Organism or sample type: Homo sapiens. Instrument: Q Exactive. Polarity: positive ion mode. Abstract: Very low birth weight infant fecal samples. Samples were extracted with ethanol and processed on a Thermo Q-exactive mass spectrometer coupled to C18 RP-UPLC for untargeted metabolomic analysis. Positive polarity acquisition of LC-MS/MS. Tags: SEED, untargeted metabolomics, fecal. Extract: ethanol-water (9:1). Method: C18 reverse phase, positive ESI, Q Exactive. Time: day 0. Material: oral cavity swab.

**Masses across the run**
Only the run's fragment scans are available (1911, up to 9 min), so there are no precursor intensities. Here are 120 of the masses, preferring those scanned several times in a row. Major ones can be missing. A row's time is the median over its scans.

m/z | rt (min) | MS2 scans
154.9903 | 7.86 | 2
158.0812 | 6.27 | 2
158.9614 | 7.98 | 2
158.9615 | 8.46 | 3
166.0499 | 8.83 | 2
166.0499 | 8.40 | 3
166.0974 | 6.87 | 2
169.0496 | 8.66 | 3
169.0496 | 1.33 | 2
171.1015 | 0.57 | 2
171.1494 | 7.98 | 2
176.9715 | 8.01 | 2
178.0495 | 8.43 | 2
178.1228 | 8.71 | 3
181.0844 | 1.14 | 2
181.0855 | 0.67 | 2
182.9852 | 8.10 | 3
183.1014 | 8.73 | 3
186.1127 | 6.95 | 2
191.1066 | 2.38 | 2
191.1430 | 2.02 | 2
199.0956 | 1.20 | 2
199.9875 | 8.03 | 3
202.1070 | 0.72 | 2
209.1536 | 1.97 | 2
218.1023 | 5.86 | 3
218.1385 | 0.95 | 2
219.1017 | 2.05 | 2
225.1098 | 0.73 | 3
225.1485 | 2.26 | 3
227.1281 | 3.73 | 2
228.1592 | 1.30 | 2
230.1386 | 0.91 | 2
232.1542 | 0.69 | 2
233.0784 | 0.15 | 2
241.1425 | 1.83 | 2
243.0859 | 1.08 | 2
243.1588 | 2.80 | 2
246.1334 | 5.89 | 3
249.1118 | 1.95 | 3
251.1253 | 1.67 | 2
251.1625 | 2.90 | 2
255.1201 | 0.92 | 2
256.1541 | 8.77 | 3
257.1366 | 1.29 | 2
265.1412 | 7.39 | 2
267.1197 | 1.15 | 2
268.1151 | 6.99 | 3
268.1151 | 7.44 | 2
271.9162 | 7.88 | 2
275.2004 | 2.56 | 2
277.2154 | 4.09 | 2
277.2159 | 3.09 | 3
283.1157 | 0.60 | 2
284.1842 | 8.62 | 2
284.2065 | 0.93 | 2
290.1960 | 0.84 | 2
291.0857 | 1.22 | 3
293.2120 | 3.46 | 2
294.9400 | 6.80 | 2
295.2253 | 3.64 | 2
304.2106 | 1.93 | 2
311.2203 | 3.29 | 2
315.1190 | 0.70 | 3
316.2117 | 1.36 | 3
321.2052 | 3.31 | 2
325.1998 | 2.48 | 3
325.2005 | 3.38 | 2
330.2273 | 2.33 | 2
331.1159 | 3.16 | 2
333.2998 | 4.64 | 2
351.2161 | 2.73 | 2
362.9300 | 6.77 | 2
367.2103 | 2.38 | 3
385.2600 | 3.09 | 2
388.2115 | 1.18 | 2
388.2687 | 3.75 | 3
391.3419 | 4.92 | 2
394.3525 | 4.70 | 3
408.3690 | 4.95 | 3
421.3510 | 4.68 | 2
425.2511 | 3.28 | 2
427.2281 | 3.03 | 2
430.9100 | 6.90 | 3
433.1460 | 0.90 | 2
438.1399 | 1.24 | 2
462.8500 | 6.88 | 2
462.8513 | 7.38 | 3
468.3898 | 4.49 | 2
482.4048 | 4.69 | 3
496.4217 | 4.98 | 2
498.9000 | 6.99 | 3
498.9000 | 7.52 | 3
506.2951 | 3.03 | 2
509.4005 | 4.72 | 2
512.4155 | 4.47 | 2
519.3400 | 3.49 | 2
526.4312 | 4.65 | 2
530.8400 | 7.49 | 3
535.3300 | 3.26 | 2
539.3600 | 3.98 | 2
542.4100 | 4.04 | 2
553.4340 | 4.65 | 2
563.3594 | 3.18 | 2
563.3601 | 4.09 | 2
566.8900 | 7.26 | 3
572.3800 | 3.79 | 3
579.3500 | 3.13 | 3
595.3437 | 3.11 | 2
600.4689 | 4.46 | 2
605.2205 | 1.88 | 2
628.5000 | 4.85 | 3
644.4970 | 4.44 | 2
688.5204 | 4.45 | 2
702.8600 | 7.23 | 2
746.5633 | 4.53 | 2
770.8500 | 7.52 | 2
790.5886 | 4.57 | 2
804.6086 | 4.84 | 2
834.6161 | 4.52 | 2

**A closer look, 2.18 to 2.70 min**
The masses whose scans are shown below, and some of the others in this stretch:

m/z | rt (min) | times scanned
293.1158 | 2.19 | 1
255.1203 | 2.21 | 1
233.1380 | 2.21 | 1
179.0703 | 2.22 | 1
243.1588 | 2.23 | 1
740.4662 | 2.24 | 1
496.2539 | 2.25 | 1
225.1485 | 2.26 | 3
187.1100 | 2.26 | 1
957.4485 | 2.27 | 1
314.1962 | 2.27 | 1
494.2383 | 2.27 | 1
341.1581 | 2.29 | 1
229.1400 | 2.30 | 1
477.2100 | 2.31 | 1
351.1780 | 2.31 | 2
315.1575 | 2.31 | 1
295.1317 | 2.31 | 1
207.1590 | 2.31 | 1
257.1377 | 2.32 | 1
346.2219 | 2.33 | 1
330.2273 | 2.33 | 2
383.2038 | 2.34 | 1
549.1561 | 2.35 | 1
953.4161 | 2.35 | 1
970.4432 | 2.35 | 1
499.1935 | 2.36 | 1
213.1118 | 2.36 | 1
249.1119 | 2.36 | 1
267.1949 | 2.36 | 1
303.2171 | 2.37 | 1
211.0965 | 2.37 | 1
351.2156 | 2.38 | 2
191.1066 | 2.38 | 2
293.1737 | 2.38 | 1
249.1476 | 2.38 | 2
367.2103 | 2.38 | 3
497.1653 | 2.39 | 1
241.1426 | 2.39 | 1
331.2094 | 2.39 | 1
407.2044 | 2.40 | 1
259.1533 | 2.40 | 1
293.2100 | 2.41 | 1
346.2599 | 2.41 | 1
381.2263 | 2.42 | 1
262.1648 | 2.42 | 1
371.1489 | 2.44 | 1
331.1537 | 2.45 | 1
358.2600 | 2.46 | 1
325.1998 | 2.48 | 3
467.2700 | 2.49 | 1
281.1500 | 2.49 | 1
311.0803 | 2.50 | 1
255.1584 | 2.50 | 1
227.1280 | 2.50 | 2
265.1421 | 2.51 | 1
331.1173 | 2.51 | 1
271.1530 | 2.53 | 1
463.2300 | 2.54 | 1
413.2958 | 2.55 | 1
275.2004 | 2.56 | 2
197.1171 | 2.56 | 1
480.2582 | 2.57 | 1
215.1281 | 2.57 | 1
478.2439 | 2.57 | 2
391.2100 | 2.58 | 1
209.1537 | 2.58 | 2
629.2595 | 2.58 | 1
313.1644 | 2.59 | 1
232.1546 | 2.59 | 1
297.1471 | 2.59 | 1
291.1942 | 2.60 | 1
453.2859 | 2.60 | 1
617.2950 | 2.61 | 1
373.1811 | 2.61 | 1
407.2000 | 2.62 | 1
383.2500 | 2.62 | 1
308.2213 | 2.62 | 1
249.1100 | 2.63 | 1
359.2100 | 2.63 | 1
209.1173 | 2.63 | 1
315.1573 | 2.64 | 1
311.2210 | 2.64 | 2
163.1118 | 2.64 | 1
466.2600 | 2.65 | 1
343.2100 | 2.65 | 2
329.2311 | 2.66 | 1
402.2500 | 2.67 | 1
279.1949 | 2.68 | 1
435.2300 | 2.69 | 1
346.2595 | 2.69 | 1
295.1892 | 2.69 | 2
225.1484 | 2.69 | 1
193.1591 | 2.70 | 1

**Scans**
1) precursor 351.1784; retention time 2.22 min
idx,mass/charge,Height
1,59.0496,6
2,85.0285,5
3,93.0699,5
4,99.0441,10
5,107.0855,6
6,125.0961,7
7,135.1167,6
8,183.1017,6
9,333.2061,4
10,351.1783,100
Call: Ion C17H28NaO6+, likely [M+Na]+ of C17H28O6; structure open. This scan alone may not settle the call.
Peak formulas, by exact mass: m/z 59.0496 C3H7O+; m/z 85.0285 C4H5O2+; m/z 93.0699 C7H9+; m/z 99.0441 C5H7O2+; m/z 107.0855 C8H11+; m/z 135.1167 C10H15+; m/z 183.1017 C10H15O3+; m/z 351.1783 C17H28NaO6+ (precursor)

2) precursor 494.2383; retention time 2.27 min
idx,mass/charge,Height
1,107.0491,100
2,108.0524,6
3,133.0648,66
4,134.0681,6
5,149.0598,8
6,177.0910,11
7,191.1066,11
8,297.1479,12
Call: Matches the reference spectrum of 1,7-bis(4-hydroxyphenyl)-5-[(2R,3R,4S,5S,6R)-3,4,5-trihydroxy-6-(hydroxymethyl)oxan-2-yl]oxyheptan-3-one. Formula C25H32O9, ion [M+NH4]+, structure O=C(CCc1ccc(O)cc1)CC(CCc1ccc(O)cc1)OC1OC(CO)C(O)C(O)C1O. A positional isomer or stereoisomer could give the same spectrum. Compound class: Phenylpropanoids and polyketides > Diarylheptanoids.
Peak formulas, by exact mass: m/z 107.0491 C7H7O+; m/z 133.0648 C9H9O+; m/z 149.0598 C9H9O2+; m/z 177.0910 C11H13O2+; m/z 191.1066 C12H15O2+; m/z 297.1479 C19H21O3+

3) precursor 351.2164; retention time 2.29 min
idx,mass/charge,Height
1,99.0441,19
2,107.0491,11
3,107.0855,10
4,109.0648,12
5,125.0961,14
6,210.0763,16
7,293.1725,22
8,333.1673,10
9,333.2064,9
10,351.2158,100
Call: Ion formula C20H31O5+; adduct and structure open. This scan alone may not settle the call.
Peak formulas, by exact mass: m/z 99.0441 C5H7O2+; m/z 107.0491 C7H7O+; m/z 107.0855 C8H11+; m/z 109.0648 C7H9O+; m/z 333.2064 C20H29O4+ loss of H2O; m/z 351.2158 C20H31O5+ (precursor)

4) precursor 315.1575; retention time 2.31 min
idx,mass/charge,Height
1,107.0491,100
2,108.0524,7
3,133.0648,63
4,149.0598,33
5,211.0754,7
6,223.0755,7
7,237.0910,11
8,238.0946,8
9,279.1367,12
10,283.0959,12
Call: [M+H]+ of C19H22O4; probably Platyphyllonol, O=C(CCc1ccc(O)cc1)CC(O)CCc1ccc(O)cc1 or a near isomer.
Possible structures for C19H22O4 [M+H]+ (probability): Platyphyllonol, O=C(CCc1ccc(O)cc1)CC(O)CCc1ccc(O)cc1 (0.36); something else (0.64)
Peak formulas, by exact mass: m/z 107.0491 C7H7O+; m/z 133.0648 C9H9O+; m/z 149.0598 C9H9O2+; m/z 211.0754 C14H11O2+; m/z 237.0910 C16H13O2+; m/z 279.1367 C19H19O2+ loss of 2 H2O

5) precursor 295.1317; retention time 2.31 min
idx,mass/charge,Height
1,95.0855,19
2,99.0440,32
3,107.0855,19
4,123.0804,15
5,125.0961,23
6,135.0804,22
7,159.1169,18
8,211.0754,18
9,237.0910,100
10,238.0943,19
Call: Ion C19H19O3+, likely [M+H]+ of C19H18O3; structure open.
Possible structures for C19H18O3 [M+H]+ (probability): O=C1C=CCCc2ccc(O)c(c2)-c2cc(ccc2O)CC1 (0.07); O=C1C=CCCCc2ccc(O)c(c2)-c2cc(ccc2O)C1 (0.04); something else (0.89)
Peak formulas, by exact mass: m/z 95.0855 C7H11+; m/z 99.0440 C5H7O2+; m/z 107.0855 C8H11+; m/z 159.1169 C12H15+; m/z 211.0754 C14H11O2+ loss of C5H8O; m/z 237.0910 C16H13O2+ loss of C3H6O

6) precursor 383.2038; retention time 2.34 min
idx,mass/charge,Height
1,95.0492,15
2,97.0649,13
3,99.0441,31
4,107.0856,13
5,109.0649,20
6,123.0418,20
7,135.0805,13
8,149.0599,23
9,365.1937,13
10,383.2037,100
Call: Tentative composition C20H31O7+. This scan alone may not settle the call.
Peak formulas, by exact mass: m/z 95.0492 C6H7O+; m/z 97.0649 C6H9O+; m/z 99.0441 C5H7O2+; m/z 107.0856 C8H11+; m/z 109.0649 C7H9O+; m/z 149.0599 C9H9O2+; m/z 365.1937 C20H29O6+ loss of H2O; m/z 383.2037 C20H31O7+ (precursor)

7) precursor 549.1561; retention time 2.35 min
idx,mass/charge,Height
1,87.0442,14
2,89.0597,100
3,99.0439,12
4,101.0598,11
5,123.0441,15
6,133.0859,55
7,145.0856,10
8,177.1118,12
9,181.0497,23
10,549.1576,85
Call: Ion C24H30NaO13+, likely [M+Na]+ of C24H30O13; structure open.
Peak formulas, by exact mass: m/z 87.0442 C4H7O2+; m/z 89.0597 C4H9O2+; m/z 99.0439 C5H7O2+; m/z 101.0598 C5H9O2+; m/z 123.0441 C7H7O2+; m/z 133.0859 C6H13O3+; m/z 145.0856 C7H13O3+; m/z 177.1118 C8H17O4+; m/z 181.0497 C9H9O4+; m/z 549.1576 C24H30NaO13+ (precursor)

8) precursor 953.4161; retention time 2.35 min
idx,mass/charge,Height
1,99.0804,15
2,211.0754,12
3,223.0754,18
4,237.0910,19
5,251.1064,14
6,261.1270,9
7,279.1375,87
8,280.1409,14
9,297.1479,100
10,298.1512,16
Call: Tentative composition C50H65O18+.
Possible structures for C25H32O9 [2M+H]+ (probability): OCC1OC(OC2CCc3ccc(O)c(c3)-c3cc(ccc3O)CCC(O)C2)C(O)C(O)C1O (0.24); something else (0.76)
Peak formulas, by exact mass: m/z 99.0804 C6H11O+; m/z 211.0754 C14H11O2+; m/z 223.0754 C15H11O2+; m/z 237.0910 C16H13O2+; m/z 251.1064 C17H15O2+; m/z 261.1270 C19H17O+; m/z 279.1375 C19H19O2+; m/z 297.1479 C19H21O3+

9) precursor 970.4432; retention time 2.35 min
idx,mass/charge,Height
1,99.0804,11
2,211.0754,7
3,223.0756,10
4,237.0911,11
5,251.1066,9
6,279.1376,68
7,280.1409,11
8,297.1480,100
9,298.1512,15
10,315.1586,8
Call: Tentative composition C50H68NO18+. This ion alone may not settle the call.
Peak formulas, by exact mass: m/z 99.0804 C6H11O+; m/z 211.0754 C14H11O2+; m/z 223.0756 C15H11O2+; m/z 237.0911 C16H13O2+; m/z 251.1066 C17H15O2+; m/z 279.1376 C19H19O2+; m/z 297.1480 C19H21O3+; m/z 315.1586 C19H23O4+

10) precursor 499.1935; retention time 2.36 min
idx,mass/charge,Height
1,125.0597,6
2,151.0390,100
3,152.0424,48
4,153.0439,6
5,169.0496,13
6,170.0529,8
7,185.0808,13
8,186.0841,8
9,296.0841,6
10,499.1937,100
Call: Appears at about the same time as scan 2, and the two masses fit one molecule, C25H32O9, as [M+NH4]+ there and [M+Na]+ here. That would make the ion C25H32NaO9+.
Peak formulas, by exact mass: m/z 125.0597 C7H9O2+; m/z 151.0390 C8H7O3+; m/z 169.0496 C8H9O4+; m/z 185.0808 C9H13O4+; m/z 499.1937 C25H32NaO9+ (precursor)

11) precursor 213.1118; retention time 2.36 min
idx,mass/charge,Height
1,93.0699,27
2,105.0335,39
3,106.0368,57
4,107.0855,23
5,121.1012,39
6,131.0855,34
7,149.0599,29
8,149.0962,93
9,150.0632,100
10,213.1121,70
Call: Ion C11H17O4+, likely [M+H]+ of C11H16O4; structure open.
Peak formulas, by exact mass: m/z 93.0699 C7H9+; m/z 105.0335 C7H5O+; m/z 107.0855 C8H11+; m/z 131.0855 C10H11+; m/z 149.0599 C9H9O2+; m/z 149.0962 C10H13O+ loss of CH2O2 + H2O; m/z 213.1121 C11H17O4+ (precursor)

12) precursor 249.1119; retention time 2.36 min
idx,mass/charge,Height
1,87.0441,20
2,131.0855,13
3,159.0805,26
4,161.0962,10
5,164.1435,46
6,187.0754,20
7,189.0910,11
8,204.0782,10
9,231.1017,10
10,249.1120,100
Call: Ion formula C14H17O4+; adduct and structure open.
Peak formulas, by exact mass: m/z 87.0441 C4H7O2+; m/z 131.0855 C10H11+; m/z 159.0805 C11H11O+ loss of C3H6O3; m/z 161.0962 C11H13O+ loss of C3H4O3; m/z 187.0754 C12H11O2+ loss of C2H6O2; m/z 189.0910 C12H13O2+ loss of C2H4O2; m/z 204.0782 C12H12O3+•; m/z 231.1017 C14H15O3+ loss of H2O; m/z 249.1120 C14H17O4+ (precursor)

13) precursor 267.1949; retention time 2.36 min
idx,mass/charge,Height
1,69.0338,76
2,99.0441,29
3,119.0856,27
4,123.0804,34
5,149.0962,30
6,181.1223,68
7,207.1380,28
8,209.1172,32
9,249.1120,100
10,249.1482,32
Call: Ion formula C16H27O3+; adduct and structure open.
Peak formulas, by exact mass: m/z 69.0338 C4H5O+; m/z 99.0441 C5H7O2+; m/z 119.0856 C9H11+; m/z 149.0962 C10H13O+; m/z 181.1223 C11H17O2+ loss of C5H10O; m/z 207.1380 C13H19O2+ loss of C3H8O; m/z 209.1172 C12H17O3+ loss of C4H10

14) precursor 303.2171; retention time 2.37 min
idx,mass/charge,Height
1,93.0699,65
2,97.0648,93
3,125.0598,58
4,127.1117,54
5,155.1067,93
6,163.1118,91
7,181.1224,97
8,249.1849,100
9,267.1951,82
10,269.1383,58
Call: Ion C16H31O5+, likely [M+H]+ of C16H30O5; structure open. This scan alone may not settle the call.
Peak formulas, by exact mass: m/z 93.0699 C7H9+; m/z 97.0648 C6H9O+; m/z 125.0598 C7H9O2+; m/z 127.1117 C8H15O+; m/z 155.1067 C9H15O2+; m/z 163.1118 C11H15O+; m/z 249.1849 C16H25O2+ loss of 3 H2O; m/z 267.1951 C16H27O3+ loss of 2 H2O

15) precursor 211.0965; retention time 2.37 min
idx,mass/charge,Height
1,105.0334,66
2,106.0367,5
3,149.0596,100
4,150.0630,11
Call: [M+H]+ of C11H14O4; a weak lead is 2-(2-Hydroxyethoxy)ethyl benzoate, O=C(OCCOCCO)c1ccccc1 or something close to it. Likely class: Benzene and substituted derivatives.
Possible structures for C11H14O4 [M+H]+ (probability): 2-(2-Hydroxyethoxy)ethyl benzoate, O=C(OCCOCCO)c1ccccc1 (0.44); something else (0.56)
Peak formulas, by exact mass: m/z 105.0334 C7H5O+; m/z 149.0596 C9H9O2+ loss of C2H6O2

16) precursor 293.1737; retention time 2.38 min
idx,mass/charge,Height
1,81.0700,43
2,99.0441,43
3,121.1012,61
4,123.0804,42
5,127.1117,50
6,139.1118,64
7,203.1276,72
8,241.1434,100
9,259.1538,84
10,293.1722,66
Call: Comes out with scan 1, and the two masses fit one molecule, C17H28O6, as [M+Na]+ there and [M+H-2H2O]+ here. From this scan alone: By mass alone: 81.0700 C6H9+. No formula scored well. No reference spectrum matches.

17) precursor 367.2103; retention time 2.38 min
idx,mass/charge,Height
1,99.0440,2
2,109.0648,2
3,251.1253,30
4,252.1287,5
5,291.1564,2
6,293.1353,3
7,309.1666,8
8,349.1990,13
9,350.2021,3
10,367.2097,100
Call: Probably not a sample metabolite as such: magnesium adduct ion, MgC16H36O5Cl+.

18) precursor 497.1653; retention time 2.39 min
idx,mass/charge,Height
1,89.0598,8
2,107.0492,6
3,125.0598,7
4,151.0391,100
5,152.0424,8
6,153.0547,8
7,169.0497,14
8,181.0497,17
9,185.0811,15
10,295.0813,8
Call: [M+H]+ of C23H28O12; a weak lead is COc1cc(C(=O)OCC2OC(Oc3cc(OC)c(OC)c(OC)c3)C(O)C(O)C2O)ccc1O or something close to it. Likely class: Tannins.
Peak formulas, by exact mass: m/z 89.0598 C4H9O2+; m/z 107.0492 C7H7O+; m/z 125.0598 C7H9O2+; m/z 151.0391 C8H7O3+; m/z 153.0547 C8H9O3+; m/z 169.0497 C8H9O4+; m/z 181.0497 C9H9O4+; m/z 185.0811 C9H13O4+; m/z 295.0813 C14H15O7+

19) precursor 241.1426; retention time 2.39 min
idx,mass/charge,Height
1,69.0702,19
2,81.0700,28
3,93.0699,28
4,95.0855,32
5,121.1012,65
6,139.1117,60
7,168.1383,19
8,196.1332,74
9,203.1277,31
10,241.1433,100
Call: Tentative composition C13H21O4+.
Possible structures for C13H20O4 [M+H]+ (probability): bis(prop-2-enyl) heptanedioate, C=CCOC(=O)CCCCCC(=O)OCC=C (0.04); C#CCOC(=O)CCCCCCCCC(=O)O (in silico) (0.03); 9-acetyloxynona-2,7-dienyl acetate, CC(=O)OCC=CCCCC=CCOC(C)=O (0.03); something else (0.90)
Peak formulas, by exact mass: m/z 69.0702 C5H9+; m/z 81.0700 C6H9+; m/z 93.0699 C7H9+; m/z 95.0855 C7H11+; m/z 139.1117 C9H15O+; m/z 203.1277 C10H19O4+ loss of C3H2; m/z 241.1433 C13H21O4+ (precursor)

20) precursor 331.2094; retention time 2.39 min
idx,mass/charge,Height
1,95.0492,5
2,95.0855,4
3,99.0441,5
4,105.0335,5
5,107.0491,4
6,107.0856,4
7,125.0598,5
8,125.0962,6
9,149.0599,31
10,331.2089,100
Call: Ion C15H32NaO6+, likely [M+Na]+ of C15H32O6; structure open. Likely class: Organooxygen compounds. This ion alone may not settle the call.
Peak formulas, by exact mass: m/z 95.0492 C6H7O+; m/z 95.0855 C7H11+; m/z 99.0441 C5H7O2+; m/z 105.0335 C7H5O+; m/z 107.0491 C7H7O+; m/z 107.0856 C8H11+; m/z 125.0598 C7H9O2+; m/z 331.2089 C15H32NaO6+ (precursor)

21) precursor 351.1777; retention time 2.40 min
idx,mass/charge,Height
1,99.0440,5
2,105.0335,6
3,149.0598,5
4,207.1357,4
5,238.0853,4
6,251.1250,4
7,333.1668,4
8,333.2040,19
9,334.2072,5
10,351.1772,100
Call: Ion C17H28NaO6+, likely [M+Na]+ of C17H28O6; structure open.
Peak formulas, by exact mass: m/z 99.0440 C5H7O2+; m/z 105.0335 C7H5O+; m/z 149.0598 C9H9O2+; m/z 207.1357 C11H20NaO2+; m/z 251.1250 C12H20NaO4+; m/z 333.1668 C17H26NaO5+ loss of H2O; m/z 351.1772 C17H28NaO6+ (precursor)

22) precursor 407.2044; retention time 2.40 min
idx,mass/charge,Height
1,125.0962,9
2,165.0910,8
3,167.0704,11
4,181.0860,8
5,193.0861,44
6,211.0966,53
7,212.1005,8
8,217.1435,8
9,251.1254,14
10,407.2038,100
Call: Ion C20H32NaO7+, likely [M+Na]+ of C20H32O7; structure open. This scan alone may not settle the call.
Peak formulas, by exact mass: m/z 165.0910 C10H13O2+; m/z 167.0704 C9H11O3+; m/z 181.0860 C10H13O3+; m/z 193.0861 C11H13O3+; m/z 211.0966 C11H15O4+; m/z 217.1435 C11H21O4+; m/z 251.1254 C12H20NaO4+; m/z 407.2038 C20H32NaO7+ (precursor)

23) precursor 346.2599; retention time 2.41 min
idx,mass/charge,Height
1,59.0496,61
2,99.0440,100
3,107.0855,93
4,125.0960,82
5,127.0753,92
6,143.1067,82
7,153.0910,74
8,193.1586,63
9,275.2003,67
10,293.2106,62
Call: Ion C18H36NO5+, likely [M+NH4]+ of C18H32O5; structure open.
Peak formulas, by exact mass: m/z 59.0496 C3H7O+; m/z 99.0440 C5H7O2+; m/z 107.0855 C8H11+; m/z 127.0753 C7H11O2+; m/z 143.1067 C8H15O2+; m/z 153.0910 C9H13O2+; m/z 275.2003 C18H27O2+; m/z 293.2106 C18H29O3+ loss of 2 H2O + NH3

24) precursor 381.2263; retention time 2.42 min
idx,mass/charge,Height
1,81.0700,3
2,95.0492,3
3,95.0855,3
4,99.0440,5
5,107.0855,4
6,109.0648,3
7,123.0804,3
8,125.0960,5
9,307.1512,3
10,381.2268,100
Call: Tentative composition C21H33O6+.
Peak formulas, by exact mass: m/z 81.0700 C6H9+; m/z 95.0492 C6H7O+; m/z 95.0855 C7H11+; m/z 99.0440 C5H7O2+; m/z 107.0855 C8H11+; m/z 109.0648 C7H9O+; m/z 381.2268 C21H33O6+ (precursor)

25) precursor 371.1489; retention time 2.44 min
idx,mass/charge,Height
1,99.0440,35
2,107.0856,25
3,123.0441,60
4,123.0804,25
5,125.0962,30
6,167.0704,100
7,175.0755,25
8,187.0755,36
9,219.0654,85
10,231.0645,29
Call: Tentative composition C21H23O6+.
Peak formulas, by exact mass: m/z 99.0440 C5H7O2+; m/z 107.0856 C8H11+; m/z 123.0441 C7H7O2+; m/z 167.0704 C9H11O3+; m/z 175.0755 C11H11O2+; m/z 187.0755 C12H11O2+; m/z 219.0654 C12H11O4+; m/z 231.0645 C13H11O4+

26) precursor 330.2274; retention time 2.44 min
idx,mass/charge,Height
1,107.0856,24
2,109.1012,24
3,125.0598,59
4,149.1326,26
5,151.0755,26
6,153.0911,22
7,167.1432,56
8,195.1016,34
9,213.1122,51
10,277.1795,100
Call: Ion C17H32NO5+, likely [M+NH4]+ of C17H28O5; structure open.
Peak formulas, by exact mass: m/z 107.0856 C8H11+; m/z 109.1012 C8H13+; m/z 125.0598 C7H9O2+; m/z 149.1326 C11H17+; m/z 151.0755 C9H11O2+; m/z 153.0911 C9H13O2+; m/z 167.1432 C11H19O+; m/z 213.1122 C11H17O4+; m/z 277.1795 C17H25O3+ loss of 2 H2O + NH3

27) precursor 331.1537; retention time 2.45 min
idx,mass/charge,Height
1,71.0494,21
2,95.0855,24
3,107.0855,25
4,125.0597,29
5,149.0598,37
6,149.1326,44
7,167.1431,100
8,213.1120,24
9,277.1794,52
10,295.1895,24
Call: Ion C19H23O5+, likely [M+H]+ of C19H22O5; structure open. This scan alone may not settle the call.
Peak formulas, by exact mass: m/z 71.0494 C4H7O+; m/z 95.0855 C7H11+; m/z 107.0855 C8H11+; m/z 125.0597 C7H9O2+; m/z 149.0598 C9H9O2+; m/z 149.1326 C11H17+; m/z 167.1431 C11H19O+; m/z 213.1120 C11H17O4+

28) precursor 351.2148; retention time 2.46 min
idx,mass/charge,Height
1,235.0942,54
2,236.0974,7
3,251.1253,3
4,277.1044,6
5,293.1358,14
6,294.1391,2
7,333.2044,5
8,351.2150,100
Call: Comes out with scan 23, and together they fit one molecule, C18H32O5, as [M+NH4]+ there and [M+Na]+ here. The ion is then C18H32NaO5+.
Peak formulas, by exact mass: m/z 235.0942 C11H16NaO4+; m/z 251.1253 C12H20NaO4+; m/z 293.1358 C14H22NaO5+ loss of C4H10; m/z 333.2044 C18H30NaO4+ loss of H2O; m/z 351.2150 C18H32NaO5+ (precursor)

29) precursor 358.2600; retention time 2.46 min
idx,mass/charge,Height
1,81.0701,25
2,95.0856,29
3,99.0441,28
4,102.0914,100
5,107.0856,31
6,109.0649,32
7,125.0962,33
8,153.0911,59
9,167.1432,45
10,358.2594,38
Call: Tentative composition C19H36NO5+. This scan alone may not settle the call.
Peak formulas, by exact mass: m/z 81.0701 C6H9+; m/z 95.0856 C7H11+; m/z 99.0441 C5H7O2+; m/z 102.0914 C5H12NO+; m/z 107.0856 C8H11+; m/z 109.0649 C7H9O+; m/z 153.0911 C9H13O2+; m/z 167.1432 C11H19O+; m/z 358.2594 C19H36NO5+ (precursor)

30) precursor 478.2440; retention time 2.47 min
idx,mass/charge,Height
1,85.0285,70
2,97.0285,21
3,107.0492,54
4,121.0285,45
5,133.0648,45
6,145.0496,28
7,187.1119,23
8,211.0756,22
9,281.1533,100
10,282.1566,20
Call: [M+NH4]+ of C25H32O8; a weak lead is Aceroside I, OCC1OC(Oc2ccc3cc2Oc2ccc(cc2)CCC(O)CCCC3)C(O)C(O)C1O or something close to it.
Possible structures for C25H32O8 [M+NH4]+ (probability): Aceroside I, OCC1OC(Oc2ccc3cc2Oc2ccc(cc2)CCC(O)CCCC3)C(O)C(O)C1O (0.20); Aceroside B1, OCC1OC(Oc2ccc3cc2Oc2ccc(cc2)CCCCC(O)CC3)C(O)C(O)C1O (0.10); OCC1OC(Oc2cc3ccc2Oc2ccc(cc2)CCC(O)CCCC3)C(O)C(O)C1O (0.03); something else (0.67)
Peak formulas, by exact mass: m/z 85.0285 C4H5O2+; m/z 97.0285 C5H5O2+; m/z 107.0492 C7H7O+; m/z 121.0285 C7H5O2+; m/z 133.0648 C9H9O+; m/z 145.0496 C6H9O4+; m/z 187.1119 C13H15O+; m/z 211.0756 C14H11O2+; m/z 281.1533 C19H21O2+

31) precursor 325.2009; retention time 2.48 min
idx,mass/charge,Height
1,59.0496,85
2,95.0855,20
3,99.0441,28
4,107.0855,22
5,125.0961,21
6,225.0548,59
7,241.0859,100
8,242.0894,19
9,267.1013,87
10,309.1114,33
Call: Ion formula C18H29O5+; adduct and structure open. This scan alone may not settle the call.
Peak formulas, by exact mass: m/z 59.0496 C3H7O+; m/z 95.0855 C7H11+; m/z 99.0441 C5H7O2+; m/z 107.0855 C8H11+

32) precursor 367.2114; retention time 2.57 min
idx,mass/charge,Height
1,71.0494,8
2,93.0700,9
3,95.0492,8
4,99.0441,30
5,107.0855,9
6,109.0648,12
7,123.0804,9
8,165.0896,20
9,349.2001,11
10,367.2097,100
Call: Ion C20H31O6+, likely [M+H]+ of C20H30O6; structure open. This scan alone may not settle the call.
Peak formulas, by exact mass: m/z 71.0494 C4H7O+; m/z 93.0700 C7H9+; m/z 95.0492 C6H7O+; m/z 99.0441 C5H7O2+; m/z 107.0855 C8H11+; m/z 109.0648 C7H9O+; m/z 349.2001 C20H29O5+ loss of H2O; m/z 367.2097 C20H31O6+ (precursor)

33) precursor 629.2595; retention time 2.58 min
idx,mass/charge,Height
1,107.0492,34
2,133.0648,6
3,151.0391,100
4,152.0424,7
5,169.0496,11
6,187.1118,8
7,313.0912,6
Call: Ion formula C33H41O12+; adduct and structure open.
Peak formulas, by exact mass: m/z 107.0492 C7H7O+; m/z 133.0648 C9H9O+; m/z 151.0391 C8H7O3+; m/z 169.0496 C8H9O4+; m/z 187.1118 C13H15O+; m/z 313.0912 C14H17O8+

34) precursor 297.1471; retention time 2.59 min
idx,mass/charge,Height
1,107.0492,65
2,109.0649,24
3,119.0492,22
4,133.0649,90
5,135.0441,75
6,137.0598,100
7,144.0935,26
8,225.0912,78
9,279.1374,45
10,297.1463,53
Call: Ion C19H21O3+, likely [M+H]+ of C19H20O3; structure open. This scan alone may not settle the call.
Peak formulas, by exact mass: m/z 107.0492 C7H7O+; m/z 109.0649 C7H9O+; m/z 119.0492 C8H7O+; m/z 133.0649 C9H9O+; m/z 135.0441 C8H7O2+; m/z 137.0598 C8H9O2+; m/z 144.0935 C11H12+•; m/z 225.0912 C15H13O2+ loss of C4H8O; m/z 279.1374 C19H19O2+ loss of H2O; m/z 297.1463 C19H21O3+ (precursor)

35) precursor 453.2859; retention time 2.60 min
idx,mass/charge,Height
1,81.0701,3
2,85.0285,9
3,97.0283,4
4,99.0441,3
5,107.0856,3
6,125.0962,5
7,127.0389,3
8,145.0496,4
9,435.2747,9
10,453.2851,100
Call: Tentative composition C25H41O7+. This scan alone may not settle the call.
Peak formulas, by exact mass: m/z 81.0701 C6H9+; m/z 85.0285 C4H5O2+; m/z 97.0283 C5H5O2+; m/z 99.0441 C5H7O2+; m/z 107.0856 C8H11+; m/z 127.0389 C6H7O3+; m/z 145.0496 C6H9O4+; m/z 435.2747 C25H39O6+ loss of H2O; m/z 453.2851 C25H41O7+ (precursor)

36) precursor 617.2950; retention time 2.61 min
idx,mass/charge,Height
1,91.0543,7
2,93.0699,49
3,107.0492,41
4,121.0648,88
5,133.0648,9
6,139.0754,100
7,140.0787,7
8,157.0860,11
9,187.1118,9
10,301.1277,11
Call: Tentative composition C33H45O11+.
Peak formulas, by exact mass: m/z 91.0543 C7H7+; m/z 93.0699 C7H9+; m/z 107.0492 C7H7O+; m/z 121.0648 C8H9O+; m/z 133.0648 C9H9O+; m/z 139.0754 C8H11O2+; m/z 157.0860 C8H13O3+; m/z 187.1118 C13H15O+; m/z 301.1277 C14H21O7+

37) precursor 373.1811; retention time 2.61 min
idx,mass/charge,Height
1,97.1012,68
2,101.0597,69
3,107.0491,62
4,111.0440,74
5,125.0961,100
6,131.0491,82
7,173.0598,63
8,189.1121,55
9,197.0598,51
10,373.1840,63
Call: By mass alone: 97.1012 C7H13+. No formula scored well. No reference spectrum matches.

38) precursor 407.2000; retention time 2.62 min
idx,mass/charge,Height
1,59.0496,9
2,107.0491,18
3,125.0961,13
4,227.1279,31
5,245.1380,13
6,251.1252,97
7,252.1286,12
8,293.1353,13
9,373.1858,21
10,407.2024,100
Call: By mass alone: 59.0496 C3H7O+. No formula scored well. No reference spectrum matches.

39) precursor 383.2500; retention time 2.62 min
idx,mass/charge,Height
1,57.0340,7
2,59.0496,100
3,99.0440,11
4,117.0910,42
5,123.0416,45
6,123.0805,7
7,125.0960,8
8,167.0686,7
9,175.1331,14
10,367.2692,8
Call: By mass alone: 59.0496 C3H7O+, 57.0340 C3H5O+. No formula scored well. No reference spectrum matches.

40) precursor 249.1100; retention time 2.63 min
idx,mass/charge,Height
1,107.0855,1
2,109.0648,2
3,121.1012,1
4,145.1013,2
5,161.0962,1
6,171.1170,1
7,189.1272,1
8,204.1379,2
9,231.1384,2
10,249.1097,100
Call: Ion C12H18NaO4+, likely [M+Na]+ of C12H18O4; structure open.
Peak formulas, by exact mass: m/z 107.0855 C8H11+; m/z 109.0648 C7H9O+; m/z 145.1013 C11H13+; m/z 161.0962 C11H13O+; m/z 249.1097 C12H18NaO4+ (precursor)

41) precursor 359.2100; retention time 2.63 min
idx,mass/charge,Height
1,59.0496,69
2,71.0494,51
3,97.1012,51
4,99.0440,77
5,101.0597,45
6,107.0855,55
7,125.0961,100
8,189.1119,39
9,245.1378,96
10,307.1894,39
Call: By mass alone: 107.0855 C8H11+, 97.1012 C7H13+, 59.0496 C3H7O+. No formula scored well. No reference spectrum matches.

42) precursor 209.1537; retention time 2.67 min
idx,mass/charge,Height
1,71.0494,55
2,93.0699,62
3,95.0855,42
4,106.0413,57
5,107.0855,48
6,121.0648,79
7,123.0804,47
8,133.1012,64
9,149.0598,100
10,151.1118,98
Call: Ion C13H21O2+, likely [M+H]+ of C13H20O2; structure open.
Peak formulas, by exact mass: m/z 71.0494 C4H7O+; m/z 93.0699 C7H9+; m/z 95.0855 C7H11+; m/z 106.0413 C7H6O+•; m/z 107.0855 C8H11+; m/z 121.0648 C8H9O+ loss of C5H12O; m/z 133.1012 C10H13+ loss of C3H8O2; m/z 151.1118 C10H15O+ loss of C3H6O

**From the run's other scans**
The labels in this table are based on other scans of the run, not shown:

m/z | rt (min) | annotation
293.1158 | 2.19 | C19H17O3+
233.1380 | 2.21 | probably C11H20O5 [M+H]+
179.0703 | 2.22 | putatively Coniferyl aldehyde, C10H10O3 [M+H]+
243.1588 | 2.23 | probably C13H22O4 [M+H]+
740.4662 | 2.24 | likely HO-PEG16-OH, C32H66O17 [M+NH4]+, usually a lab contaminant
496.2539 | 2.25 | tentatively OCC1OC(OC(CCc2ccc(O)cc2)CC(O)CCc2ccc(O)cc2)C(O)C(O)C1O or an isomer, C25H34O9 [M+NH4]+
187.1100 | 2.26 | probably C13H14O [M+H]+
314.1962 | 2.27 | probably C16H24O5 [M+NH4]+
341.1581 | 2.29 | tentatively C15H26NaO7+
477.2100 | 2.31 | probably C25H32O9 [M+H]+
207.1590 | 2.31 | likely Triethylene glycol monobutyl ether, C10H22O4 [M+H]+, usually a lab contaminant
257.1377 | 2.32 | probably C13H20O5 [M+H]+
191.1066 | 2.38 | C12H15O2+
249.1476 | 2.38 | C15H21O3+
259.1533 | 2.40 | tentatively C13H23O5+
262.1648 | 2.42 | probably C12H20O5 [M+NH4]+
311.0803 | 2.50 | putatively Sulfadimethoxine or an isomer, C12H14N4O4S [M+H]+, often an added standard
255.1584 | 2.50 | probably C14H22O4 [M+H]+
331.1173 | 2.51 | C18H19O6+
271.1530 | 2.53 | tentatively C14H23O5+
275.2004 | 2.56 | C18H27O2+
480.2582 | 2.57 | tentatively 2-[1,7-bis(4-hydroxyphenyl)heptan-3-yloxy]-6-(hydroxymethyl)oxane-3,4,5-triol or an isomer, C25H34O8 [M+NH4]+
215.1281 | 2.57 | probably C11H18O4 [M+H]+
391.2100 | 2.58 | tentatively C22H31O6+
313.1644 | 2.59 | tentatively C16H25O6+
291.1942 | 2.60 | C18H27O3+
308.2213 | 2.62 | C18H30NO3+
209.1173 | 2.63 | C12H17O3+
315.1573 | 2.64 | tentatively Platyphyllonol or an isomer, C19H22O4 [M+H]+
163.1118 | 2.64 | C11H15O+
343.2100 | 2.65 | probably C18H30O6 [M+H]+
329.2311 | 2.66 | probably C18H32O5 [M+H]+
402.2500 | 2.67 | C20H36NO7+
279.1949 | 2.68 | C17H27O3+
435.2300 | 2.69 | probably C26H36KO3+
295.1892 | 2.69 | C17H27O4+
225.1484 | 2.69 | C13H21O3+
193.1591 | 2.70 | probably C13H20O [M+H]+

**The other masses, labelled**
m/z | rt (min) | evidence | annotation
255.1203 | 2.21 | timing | probably [M+Na]+ of the molecule that gives 233.1380 (C11H20O5)
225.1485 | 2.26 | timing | probably [M+H-H2O]+ of the molecule that gives 243.1588 (C13H22O4)
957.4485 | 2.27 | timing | probably [2M+H]+ of the molecule that gives 496.2539 (C25H34O9)
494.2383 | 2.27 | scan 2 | putatively 1,7-bis(4-hydroxyphenyl)-5-[(2R,3R,4S,5S,6R)-3,4,5-trihydroxy-6-(hydroxymethyl)oxan-2-yl]oxyheptan-3-one or an isomer, C25H32O9 [M+NH4]+
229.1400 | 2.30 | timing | probably [M+Na]+ of the molecule that gives 207.1590 (likely Triethylene glycol monobutyl ether), usually a lab contaminant
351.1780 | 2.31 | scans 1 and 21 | probably C17H28O6 [M+Na]+
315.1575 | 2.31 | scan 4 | likely Platyphyllonol or an isomer, C19H22O4 [M+H]+
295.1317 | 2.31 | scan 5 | probably C19H18O3 [M+H]+
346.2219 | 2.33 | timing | probably [M+NH4]+ of the molecule that gives 351.1780 (C17H28O6)
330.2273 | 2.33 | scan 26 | probably C17H28O5 [M+NH4]+
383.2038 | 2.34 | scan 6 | tentatively C20H31O7+
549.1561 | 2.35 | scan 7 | probably C24H30O13 [M+Na]+
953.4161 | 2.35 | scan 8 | tentatively C50H65O18+
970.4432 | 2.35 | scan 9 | tentatively C50H68NO18+
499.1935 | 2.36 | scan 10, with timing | probably [M+Na]+ of the molecule that gives 494.2383 (C25H32O9)
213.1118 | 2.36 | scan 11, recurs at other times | probably C11H16O4 [M+H]+ (perhaps background, or a peak's tail)
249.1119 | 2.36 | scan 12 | C14H17O4+
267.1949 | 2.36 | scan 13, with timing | probably [M+H-2H2O]+ of the molecule that gives 303.2171 (C16H30O5)
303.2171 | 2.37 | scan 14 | probably C16H30O5 [M+H]+
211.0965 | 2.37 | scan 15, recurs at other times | tentatively 2-(2-Hydroxyethoxy)ethyl benzoate or an isomer, C11H14O4 [M+H]+, usually a lab contaminant (perhaps background, or a peak's tail)
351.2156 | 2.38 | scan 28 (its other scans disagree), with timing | probably [M+Na]+ of the molecule that gives 346.2599 (C18H32O5)
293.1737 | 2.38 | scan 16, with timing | probably [M+H-2H2O]+ of the molecule that gives 351.1780 (C17H28O6)
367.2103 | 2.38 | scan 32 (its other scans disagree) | probably C20H30O6 [M+H]+
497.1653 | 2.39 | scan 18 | tentatively COc1cc(C(=O)OCC2OC(Oc3cc(OC)c(OC)c(OC)c3)C(O)C(O)C2O)ccc1O or an isomer, C23H28O12 [M+H]+
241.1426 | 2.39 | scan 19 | tentatively C13H21O4+
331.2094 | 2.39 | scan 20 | probably C15H32O6 [M+Na]+
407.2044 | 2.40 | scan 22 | probably C20H32O7 [M+Na]+
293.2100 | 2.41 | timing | probably [M+H-2H2O]+ of the molecule that gives 346.2599 (C18H32O5)
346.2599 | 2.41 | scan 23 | probably C18H32O5 [M+NH4]+
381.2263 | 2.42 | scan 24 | tentatively C21H33O6+
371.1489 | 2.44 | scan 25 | tentatively C21H23O6+
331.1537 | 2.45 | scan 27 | probably C19H22O5 [M+H]+
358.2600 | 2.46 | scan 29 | tentatively C19H36NO5+
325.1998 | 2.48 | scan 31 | probably C18H29O5+
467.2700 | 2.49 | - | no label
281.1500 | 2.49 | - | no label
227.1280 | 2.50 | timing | probably [M+H-H2O]+ of the molecule that gives 262.1648 (C12H20O5)
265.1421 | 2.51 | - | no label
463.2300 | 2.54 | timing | probably [M+H]+ of the molecule that gives 480.2582 (C25H34O8)
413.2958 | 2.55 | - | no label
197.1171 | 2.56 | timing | probably [M+H-H2O]+ of the molecule that gives 215.1281 (C11H18O4)
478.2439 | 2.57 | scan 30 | tentatively Aceroside I or an isomer, C25H32O8 [M+NH4]+
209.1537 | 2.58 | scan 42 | probably C13H20O2 [M+H]+
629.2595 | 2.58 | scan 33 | C33H41O12+
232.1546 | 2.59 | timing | probably [M+NH4]+ of the molecule that gives 215.1281 (C11H18O4)
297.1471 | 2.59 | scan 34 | probably C19H20O3 [M+H]+
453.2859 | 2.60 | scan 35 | tentatively C25H41O7+
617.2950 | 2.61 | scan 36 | tentatively C33H45O11+
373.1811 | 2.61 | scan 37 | no label
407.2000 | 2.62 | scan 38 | no label
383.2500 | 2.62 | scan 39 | no label
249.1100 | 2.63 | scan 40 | probably C12H18O4 [M+Na]+
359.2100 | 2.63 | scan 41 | no label
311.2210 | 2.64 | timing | probably [M+H-H2O]+ of the molecule that gives 329.2311 (C18H32O5)
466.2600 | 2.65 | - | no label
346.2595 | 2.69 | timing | probably [M+NH4]+ of the molecule that gives 329.2311 (C18H32O5)

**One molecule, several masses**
- At 2.21 min, 2 masses probably come from one molecule, C11H20O5: 233.1380 [M+H]+ and 255.1203 [M+Na]+.
- At 2.23 min, 2 masses probably come from one molecule, C13H22O4: 243.1588 [M+H]+ and 225.1485 [M+H-H2O]+.
- At 2.25 min, 2 masses probably come from one molecule, tentatively OCC1OC(OC(CCc2ccc(O)cc2)CC(O)CCc2ccc(O)cc2)C(O)C(O)C1O or an isomer (C25H34O9): 496.2539 [M+NH4]+ and 957.4485 [2M+H]+.
- At 2.27 min, 2 masses probably come from one molecule, putatively 1,7-bis(4-hydroxyphenyl)-5-[(2R,3R,4S,5S,6R)-3,4,5-trihydroxy-6-(hydroxymethyl)oxan-2-yl]oxyheptan-3-one or an isomer (C25H32O9): 494.2383 [M+NH4]+ and 499.1935 [M+Na]+.
- At 2.31 min, 3 masses probably come from one molecule, C17H28O6: 351.1780 [M+Na]+, 346.2219 [M+NH4]+ and 293.1737 [M+H-2H2O]+.
- At 2.31 min, 2 masses probably come from one molecule, likely Triethylene glycol monobutyl ether (C10H22O4), usually a lab contaminant: 207.1590 [M+H]+ and 229.1400 [M+Na]+.
- At 2.37 min, 2 masses probably come from one molecule, C16H30O5: 303.2171 [M+H]+ and 267.1949 [M+H-2H2O]+.
- At 2.41 min, 3 masses probably come from one molecule, C18H32O5: 346.2599 [M+NH4]+, 351.2156 [M+Na]+ and 293.2100 [M+H-2H2O]+.
- At 2.42 min, 2 masses probably come from one molecule, C12H20O5: 262.1648 [M+NH4]+ and 227.1280 [M+H-H2O]+.
- At 2.57 min, 2 masses probably come from one molecule, tentatively 2-[1,7-bis(4-hydroxyphenyl)heptan-3-yloxy]-6-(hydroxymethyl)oxane-3,4,5-triol or an isomer (C25H34O8): 480.2582 [M+NH4]+ and 463.2300 [M+H]+.
- At 2.57 min, 3 masses probably come from one molecule, C11H18O4: 215.1281 [M+H]+, 232.1546 [M+NH4]+ and 197.1171 [M+H-H2O]+.
- At 2.66 min, 3 masses probably come from one molecule, C18H32O5: 329.2311 [M+H]+, 346.2595 [M+NH4]+ and 311.2210 [M+H-H2O]+.